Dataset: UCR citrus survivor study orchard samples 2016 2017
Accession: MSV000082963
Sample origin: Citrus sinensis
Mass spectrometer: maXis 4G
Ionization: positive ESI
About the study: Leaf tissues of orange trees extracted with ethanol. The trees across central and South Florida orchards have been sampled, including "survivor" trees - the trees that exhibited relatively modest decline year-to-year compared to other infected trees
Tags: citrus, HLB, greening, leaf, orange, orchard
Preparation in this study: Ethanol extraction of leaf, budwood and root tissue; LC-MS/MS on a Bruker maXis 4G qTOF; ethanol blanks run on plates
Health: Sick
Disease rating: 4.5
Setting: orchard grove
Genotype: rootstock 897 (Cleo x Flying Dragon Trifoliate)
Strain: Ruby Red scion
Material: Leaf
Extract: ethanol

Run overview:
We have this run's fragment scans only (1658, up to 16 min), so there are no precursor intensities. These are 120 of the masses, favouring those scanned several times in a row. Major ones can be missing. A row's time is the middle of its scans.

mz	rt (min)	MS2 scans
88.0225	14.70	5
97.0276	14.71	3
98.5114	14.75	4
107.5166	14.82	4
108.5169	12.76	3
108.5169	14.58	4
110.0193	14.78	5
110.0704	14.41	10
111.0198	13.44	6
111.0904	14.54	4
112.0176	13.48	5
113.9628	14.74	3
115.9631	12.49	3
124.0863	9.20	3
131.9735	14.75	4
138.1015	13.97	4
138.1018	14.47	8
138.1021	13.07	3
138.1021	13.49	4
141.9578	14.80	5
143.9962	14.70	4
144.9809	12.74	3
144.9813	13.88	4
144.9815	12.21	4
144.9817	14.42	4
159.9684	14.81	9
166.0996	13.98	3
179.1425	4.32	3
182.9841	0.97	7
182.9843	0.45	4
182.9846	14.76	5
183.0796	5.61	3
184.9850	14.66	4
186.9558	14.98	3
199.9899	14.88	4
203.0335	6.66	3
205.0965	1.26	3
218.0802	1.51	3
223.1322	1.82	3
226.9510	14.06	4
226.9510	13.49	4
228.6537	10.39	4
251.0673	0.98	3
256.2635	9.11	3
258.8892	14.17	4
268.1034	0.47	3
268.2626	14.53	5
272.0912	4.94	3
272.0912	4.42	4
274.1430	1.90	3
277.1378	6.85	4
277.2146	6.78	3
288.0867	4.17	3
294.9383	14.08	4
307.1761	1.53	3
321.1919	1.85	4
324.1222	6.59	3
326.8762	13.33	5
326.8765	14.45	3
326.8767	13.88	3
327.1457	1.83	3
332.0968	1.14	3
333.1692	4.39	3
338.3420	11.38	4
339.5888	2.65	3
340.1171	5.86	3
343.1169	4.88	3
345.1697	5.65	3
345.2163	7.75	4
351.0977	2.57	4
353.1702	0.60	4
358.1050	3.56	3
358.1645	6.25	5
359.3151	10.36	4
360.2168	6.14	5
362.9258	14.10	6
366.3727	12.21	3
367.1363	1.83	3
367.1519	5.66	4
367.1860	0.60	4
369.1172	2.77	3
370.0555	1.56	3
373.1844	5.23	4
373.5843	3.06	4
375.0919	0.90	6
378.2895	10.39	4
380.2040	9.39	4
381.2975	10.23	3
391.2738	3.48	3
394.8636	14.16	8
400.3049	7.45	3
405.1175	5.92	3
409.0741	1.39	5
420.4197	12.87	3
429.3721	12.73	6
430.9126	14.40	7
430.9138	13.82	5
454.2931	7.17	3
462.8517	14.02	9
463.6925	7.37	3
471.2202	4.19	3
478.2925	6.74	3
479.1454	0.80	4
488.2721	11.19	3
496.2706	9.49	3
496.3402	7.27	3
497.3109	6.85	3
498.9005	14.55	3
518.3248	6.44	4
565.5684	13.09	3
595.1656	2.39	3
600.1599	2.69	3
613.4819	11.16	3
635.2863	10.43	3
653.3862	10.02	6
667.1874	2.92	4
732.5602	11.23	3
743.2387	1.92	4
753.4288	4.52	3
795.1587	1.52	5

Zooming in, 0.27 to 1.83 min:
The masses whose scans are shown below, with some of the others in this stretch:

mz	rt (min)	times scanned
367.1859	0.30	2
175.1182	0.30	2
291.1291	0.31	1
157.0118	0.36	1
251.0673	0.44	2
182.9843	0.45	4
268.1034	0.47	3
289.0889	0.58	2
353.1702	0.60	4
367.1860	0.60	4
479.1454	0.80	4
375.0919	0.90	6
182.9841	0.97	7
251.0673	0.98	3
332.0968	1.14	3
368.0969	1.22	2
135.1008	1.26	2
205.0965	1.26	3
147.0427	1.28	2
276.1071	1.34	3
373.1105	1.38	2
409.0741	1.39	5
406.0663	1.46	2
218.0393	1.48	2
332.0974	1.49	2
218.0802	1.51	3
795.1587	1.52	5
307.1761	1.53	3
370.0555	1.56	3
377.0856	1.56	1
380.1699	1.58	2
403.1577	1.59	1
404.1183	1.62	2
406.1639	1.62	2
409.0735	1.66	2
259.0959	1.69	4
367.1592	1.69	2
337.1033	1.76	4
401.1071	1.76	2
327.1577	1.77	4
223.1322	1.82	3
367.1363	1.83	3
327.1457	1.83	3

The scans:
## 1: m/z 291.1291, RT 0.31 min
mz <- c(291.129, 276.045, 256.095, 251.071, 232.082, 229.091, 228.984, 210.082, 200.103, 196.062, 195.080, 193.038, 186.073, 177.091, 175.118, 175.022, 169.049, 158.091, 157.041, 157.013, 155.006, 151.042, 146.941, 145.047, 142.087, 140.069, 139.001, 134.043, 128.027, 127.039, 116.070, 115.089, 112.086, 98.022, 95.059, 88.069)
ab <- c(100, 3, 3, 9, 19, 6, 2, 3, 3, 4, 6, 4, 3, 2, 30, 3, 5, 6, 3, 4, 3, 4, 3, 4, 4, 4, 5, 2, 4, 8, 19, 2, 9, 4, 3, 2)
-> Small ions: 116.070 C5H10NO2+. No confident formula. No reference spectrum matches.

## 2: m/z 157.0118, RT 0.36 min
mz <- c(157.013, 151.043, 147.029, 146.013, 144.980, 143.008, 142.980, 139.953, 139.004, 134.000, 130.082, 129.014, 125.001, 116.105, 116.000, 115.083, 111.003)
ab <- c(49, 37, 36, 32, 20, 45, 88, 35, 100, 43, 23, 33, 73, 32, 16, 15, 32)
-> Tentative composition C6H5O5+. Another ion of the same compound would help confirm this. Some main peaks are unassigned, so the spectrum may be mixed.

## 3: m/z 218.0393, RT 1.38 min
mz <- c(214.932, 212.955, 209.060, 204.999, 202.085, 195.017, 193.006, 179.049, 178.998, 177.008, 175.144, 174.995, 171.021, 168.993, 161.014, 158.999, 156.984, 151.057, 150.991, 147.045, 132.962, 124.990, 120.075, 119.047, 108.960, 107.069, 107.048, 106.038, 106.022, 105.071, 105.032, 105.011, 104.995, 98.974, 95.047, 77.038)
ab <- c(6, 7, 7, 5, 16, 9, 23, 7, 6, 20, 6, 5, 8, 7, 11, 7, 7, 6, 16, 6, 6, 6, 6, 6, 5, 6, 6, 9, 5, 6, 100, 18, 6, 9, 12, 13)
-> Small ions: 107.069 C4H11O3+, 77.038 C6H5+. No confident formula. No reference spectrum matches.

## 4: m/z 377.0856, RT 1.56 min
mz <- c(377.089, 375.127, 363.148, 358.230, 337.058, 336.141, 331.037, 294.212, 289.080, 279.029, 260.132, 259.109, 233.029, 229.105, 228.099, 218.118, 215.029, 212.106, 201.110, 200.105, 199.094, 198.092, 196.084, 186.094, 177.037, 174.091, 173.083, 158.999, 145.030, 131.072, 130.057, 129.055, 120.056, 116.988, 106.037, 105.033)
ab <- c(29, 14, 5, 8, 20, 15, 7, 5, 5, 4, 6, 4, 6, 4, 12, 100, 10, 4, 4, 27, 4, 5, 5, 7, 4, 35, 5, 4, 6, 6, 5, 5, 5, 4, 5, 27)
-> Ion formula C16H18NaO9+; adduct and structure open. Another ion of the same compound would help confirm this. Some main peaks are unassigned, so the spectrum may be mixed.

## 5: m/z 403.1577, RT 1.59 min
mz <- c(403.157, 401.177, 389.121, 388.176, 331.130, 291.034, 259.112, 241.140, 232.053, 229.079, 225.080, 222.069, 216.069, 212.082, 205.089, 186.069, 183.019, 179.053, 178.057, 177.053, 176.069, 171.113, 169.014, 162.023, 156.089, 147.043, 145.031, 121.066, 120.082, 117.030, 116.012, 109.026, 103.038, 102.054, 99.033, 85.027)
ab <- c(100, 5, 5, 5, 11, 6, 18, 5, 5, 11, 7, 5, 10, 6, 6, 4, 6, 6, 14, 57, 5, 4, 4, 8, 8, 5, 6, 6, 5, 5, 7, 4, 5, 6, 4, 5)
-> Small ions: 121.066 C8H9O+, 120.082 C8H10N+, 103.038 C4H7O3+, 102.054 C4H8NO2+. No confident formula. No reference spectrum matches.

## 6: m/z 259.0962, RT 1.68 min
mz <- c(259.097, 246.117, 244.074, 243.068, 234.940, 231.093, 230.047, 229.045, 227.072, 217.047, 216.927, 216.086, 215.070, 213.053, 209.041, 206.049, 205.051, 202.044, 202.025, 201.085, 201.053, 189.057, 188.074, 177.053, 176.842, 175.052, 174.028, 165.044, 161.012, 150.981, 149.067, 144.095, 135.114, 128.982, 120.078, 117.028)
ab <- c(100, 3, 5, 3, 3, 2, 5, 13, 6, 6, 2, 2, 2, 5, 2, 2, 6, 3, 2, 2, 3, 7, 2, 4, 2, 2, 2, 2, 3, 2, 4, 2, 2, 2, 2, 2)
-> Tentative composition C15H15O4+.

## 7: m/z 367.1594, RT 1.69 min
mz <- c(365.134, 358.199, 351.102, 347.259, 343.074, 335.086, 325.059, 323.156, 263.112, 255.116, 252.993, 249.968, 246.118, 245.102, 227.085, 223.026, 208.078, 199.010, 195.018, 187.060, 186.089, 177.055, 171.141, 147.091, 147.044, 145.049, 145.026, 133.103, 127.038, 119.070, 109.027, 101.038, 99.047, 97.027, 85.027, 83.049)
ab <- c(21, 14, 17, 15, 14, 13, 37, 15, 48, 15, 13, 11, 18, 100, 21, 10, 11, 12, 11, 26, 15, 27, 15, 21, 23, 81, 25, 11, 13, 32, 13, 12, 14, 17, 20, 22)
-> Tentative composition C15H27O10+.
Structure candidates, most likely first:
- 0.19 CC(C)OC1OC(COC(=O)CC(C)(O)CC(=O)O)C(O)C(O)C1O as [M+H]+
- 0.09 C=CCC1OC(CO)C(O)C(OC2OC(CO)C(O)C(O)C2O)C1O as [M+H]+
- 0.04 CCCOC1OC(CO)C(OC2OC(CO)C(O)C(O)C2O)C(O)C1O as [M+H-H2O]+
- 0.68 something else
Assigned peaks:
- 263.112 C11H19O7+
- 245.102 C11H17O6+
- 187.060 C8H11O5+
- 177.055 C10H9O3+
- 147.044 C9H7O2+
- 145.049 C6H9O4+
- 127.038 C6H7O3+
- 119.070 C5H11O3+
- 109.027 C6H5O2+
- 101.038 C8H5+
- 85.027 C4H5O2+
- 83.049 C5H7O+

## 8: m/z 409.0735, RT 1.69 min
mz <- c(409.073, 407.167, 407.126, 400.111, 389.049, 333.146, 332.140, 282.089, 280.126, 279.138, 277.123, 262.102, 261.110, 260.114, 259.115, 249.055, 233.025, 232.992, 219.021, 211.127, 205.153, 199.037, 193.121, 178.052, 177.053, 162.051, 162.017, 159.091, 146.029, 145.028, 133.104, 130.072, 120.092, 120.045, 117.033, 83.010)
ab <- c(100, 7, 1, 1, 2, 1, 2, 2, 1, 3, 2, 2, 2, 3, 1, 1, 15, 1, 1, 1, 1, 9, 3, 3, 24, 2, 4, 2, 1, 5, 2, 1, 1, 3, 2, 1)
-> Tentative composition C16H18NaO11+.
Structure candidates for C16H18O11 [M+Na]+, most likely first:
- 0.18 O-Feruloylgalactaric acid, COc1cc(C=CC(=O)OC(C(=O)O)C(O)C(O)C(O)C(=O)O)ccc1O
- 0.82 something else
Assigned peaks:
- 409.073 precursor
- 233.025 C6H10NaO8+
- 193.121 C12H17O2+
- 145.028 C9H5O2+
- 117.033 C8H5O+
- 83.010 C2H4NaO2+

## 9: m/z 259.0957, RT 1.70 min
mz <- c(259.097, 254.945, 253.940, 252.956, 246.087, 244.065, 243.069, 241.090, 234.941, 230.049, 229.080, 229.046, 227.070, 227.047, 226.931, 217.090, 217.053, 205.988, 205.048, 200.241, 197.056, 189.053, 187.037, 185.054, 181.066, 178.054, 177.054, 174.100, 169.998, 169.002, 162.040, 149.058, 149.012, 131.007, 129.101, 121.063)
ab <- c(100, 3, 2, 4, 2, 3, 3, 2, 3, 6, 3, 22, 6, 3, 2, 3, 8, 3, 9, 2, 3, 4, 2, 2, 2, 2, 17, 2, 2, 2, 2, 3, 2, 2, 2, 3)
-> Likely formula C15H14O4 ([M+H]+, ion C15H15O4+).

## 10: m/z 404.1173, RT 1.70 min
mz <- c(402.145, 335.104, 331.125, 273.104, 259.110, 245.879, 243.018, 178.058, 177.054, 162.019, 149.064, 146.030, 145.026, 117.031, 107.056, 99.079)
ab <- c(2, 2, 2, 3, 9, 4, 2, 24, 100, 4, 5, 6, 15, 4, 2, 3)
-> [M+NH4]+ of C16H18O11; probably O-Feruloylgalactaric acid, COc1cc(C=CC(=O)OC(C(=O)O)C(O)C(O)C(O)C(=O)O)ccc1O or a near isomer. Another ion of the same compound would help confirm this.
Assigned peaks:
- 177.054 C10H9O3+

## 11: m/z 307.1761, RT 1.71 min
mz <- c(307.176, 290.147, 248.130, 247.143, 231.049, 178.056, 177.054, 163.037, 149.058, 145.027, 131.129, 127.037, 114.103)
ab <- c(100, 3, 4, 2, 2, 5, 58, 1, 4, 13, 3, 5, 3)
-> [M+H]+ of C15H22N4O3, probably Feruloyl agmatine, COc1cc(C=CC(=O)NCCCCNC(=N)N)ccc1O. Class: Cinnamic acids and derivatives.
Structure candidates for C15H22N4O3 [M+H]+, most likely first:
- 0.84 Feruloyl agmatine, COc1cc(C=CC(=O)NCCCCNC(=N)N)ccc1O
- 0.16 something else
Assigned peaks:
- 307.176 precursor
- 290.147 C15H20N3O3+ (loss of NH3)
- 248.130 C14H18NO3+ from *CCCCNC(=O)C=Cc1ccc(O)c(OC)c1
- 177.054 C10H9O3+ feruloyl acylium
- 145.027 C9H5O2+
- 131.129 C5H15N4+ from *NCCCCNC(=N)N
- 114.103 C5H12N3+ from *CCCCNC(=N)N

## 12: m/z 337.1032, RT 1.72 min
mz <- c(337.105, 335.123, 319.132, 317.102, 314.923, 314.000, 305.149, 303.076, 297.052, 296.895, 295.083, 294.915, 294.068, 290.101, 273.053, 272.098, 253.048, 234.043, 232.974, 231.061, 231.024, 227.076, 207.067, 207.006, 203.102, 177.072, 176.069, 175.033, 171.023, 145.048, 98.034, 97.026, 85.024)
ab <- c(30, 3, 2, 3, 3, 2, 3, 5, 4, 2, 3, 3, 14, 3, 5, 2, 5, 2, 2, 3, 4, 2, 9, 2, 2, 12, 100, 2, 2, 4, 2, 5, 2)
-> Tentative composition C18H18NaO5+. A better scan would help confirm this.
Assigned peaks:
- 337.105 precursor
- 97.026 C3H6NaO2+

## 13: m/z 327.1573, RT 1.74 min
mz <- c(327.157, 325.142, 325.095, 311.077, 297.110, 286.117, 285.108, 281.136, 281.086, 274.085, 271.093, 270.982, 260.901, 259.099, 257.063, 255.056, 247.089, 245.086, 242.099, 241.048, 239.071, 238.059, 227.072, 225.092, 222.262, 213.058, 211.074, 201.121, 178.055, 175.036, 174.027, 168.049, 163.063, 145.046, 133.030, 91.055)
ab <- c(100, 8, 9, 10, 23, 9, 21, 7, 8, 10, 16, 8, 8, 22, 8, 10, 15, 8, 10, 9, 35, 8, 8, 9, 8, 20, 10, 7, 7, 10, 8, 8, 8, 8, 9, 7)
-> Ion formula C20H23O4+; adduct and structure open. A better scan would help confirm this.

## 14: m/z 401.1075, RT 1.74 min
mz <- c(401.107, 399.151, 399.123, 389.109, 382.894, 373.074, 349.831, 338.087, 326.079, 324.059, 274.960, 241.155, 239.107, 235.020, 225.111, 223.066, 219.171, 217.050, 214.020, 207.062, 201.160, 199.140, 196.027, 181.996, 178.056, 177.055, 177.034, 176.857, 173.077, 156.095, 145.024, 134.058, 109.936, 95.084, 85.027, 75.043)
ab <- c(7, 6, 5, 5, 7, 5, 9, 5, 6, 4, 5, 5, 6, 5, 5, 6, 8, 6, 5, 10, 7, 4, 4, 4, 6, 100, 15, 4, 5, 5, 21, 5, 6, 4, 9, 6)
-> Tentative composition C17H21O11+.
Structure candidates for C17H20O11 [M+H]+, most likely first:
- 0.14 COc1cc(C=CC(=O)OC(C(=O)O)C(O)C(OC)C(O)C(=O)O)ccc1O
- 0.86 something else
Assigned peaks:
- 401.107 precursor
- 373.074 C15H17O11+ (loss of C2H4)
- 225.111 C12H17O4+
- 217.050 C12H9O4+
- 177.055 C10H9O3+
- 85.027 C4H5O2+
- 75.043 C3H7O2+

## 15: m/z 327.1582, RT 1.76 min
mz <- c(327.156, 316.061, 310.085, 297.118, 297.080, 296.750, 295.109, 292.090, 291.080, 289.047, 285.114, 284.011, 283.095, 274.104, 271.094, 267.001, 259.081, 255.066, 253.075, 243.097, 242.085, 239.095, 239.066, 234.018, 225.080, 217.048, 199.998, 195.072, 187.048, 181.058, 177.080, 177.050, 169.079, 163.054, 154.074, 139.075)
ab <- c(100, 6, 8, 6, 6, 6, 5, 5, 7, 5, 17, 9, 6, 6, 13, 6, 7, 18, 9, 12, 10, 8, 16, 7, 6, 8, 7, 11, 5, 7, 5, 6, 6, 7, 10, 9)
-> Tentative composition C20H23O4+.

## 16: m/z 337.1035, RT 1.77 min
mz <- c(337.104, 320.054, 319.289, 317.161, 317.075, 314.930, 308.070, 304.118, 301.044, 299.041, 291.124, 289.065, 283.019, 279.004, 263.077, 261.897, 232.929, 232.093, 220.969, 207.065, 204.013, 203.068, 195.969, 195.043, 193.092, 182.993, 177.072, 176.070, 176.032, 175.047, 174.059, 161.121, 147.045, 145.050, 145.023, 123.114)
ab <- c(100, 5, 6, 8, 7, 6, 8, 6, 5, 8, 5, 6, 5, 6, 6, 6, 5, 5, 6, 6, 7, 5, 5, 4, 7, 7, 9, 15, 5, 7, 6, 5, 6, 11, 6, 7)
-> Tentative composition C18H18NaO5+. A better scan would help confirm this.

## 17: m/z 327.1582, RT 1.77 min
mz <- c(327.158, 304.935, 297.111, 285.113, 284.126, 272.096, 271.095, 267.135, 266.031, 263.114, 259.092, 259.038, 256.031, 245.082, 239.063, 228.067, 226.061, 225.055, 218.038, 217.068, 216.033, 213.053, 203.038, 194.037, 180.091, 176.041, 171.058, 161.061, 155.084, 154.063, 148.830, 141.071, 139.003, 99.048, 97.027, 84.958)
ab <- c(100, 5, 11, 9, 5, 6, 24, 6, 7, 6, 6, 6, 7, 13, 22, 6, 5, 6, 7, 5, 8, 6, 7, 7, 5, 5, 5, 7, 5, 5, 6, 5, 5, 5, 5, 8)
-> Likely formula C20H22O4 ([M+H]+, ion C20H23O4+).

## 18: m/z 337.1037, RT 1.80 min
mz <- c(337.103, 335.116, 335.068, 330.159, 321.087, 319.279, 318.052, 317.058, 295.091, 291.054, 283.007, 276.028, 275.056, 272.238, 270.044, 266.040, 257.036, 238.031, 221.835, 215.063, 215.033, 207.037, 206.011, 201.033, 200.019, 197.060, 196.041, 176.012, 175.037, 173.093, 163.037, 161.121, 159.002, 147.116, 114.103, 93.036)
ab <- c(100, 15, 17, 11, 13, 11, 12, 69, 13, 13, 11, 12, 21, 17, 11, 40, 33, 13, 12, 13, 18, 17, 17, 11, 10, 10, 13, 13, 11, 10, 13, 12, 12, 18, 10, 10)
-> Tentative composition C18H18NaO5+. A better scan would help confirm this. Some main peaks are unassigned, so the spectrum may be mixed.

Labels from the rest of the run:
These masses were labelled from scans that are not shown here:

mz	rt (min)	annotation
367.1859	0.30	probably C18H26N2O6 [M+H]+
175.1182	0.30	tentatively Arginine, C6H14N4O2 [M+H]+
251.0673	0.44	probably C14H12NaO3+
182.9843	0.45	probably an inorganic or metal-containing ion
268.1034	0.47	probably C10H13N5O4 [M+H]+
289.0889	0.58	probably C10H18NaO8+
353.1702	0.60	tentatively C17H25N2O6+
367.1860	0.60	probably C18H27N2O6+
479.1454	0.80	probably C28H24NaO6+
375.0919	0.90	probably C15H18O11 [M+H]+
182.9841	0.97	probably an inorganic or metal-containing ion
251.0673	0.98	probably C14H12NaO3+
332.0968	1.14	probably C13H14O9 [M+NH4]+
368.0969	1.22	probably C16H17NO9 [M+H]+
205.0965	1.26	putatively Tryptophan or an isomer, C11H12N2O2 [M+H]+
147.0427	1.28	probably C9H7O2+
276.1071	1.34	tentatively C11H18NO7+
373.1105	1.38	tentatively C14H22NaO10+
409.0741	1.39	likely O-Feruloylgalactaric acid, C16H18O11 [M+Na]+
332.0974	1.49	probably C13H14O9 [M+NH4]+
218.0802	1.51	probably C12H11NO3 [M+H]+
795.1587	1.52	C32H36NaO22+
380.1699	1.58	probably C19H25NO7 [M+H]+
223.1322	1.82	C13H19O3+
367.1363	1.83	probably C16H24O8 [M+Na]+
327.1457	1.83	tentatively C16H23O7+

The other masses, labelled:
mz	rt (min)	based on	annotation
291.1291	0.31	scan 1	no label
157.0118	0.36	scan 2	tentatively C6H5O5+ (the spectrum may be mixed)
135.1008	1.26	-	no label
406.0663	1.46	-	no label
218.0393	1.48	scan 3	no label
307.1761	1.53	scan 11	likely Feruloyl agmatine, C15H22N4O3 [M+H]+
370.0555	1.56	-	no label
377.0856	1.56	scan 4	probably C16H18NaO9+ (the spectrum may be mixed)
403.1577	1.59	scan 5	no label
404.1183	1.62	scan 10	likely O-Feruloylgalactaric acid or an isomer, C16H18O11 [M+NH4]+
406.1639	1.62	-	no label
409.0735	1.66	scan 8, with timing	probably [M+Na]+ of the molecule that gives 404.1183 (likely O-Feruloylgalactaric acid or an isomer)
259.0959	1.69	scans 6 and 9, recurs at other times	probably C15H14O4 [M+H]+ (perhaps background, or a peak's tail)
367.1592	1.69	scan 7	tentatively C15H27O10+
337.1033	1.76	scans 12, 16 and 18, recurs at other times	tentatively C18H18NaO5+ (perhaps background, or a peak's tail)
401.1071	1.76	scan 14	tentatively C17H21O11+
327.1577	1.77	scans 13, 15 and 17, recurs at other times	probably C20H22O4 [M+H]+ (perhaps background, or a peak's tail)

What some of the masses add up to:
- At 1.62 min, 2 masses probably come from one molecule, likely O-Feruloylgalactaric acid or an isomer (C16H18O11): 404.1183 [M+NH4]+ and 409.0735 [M+Na]+.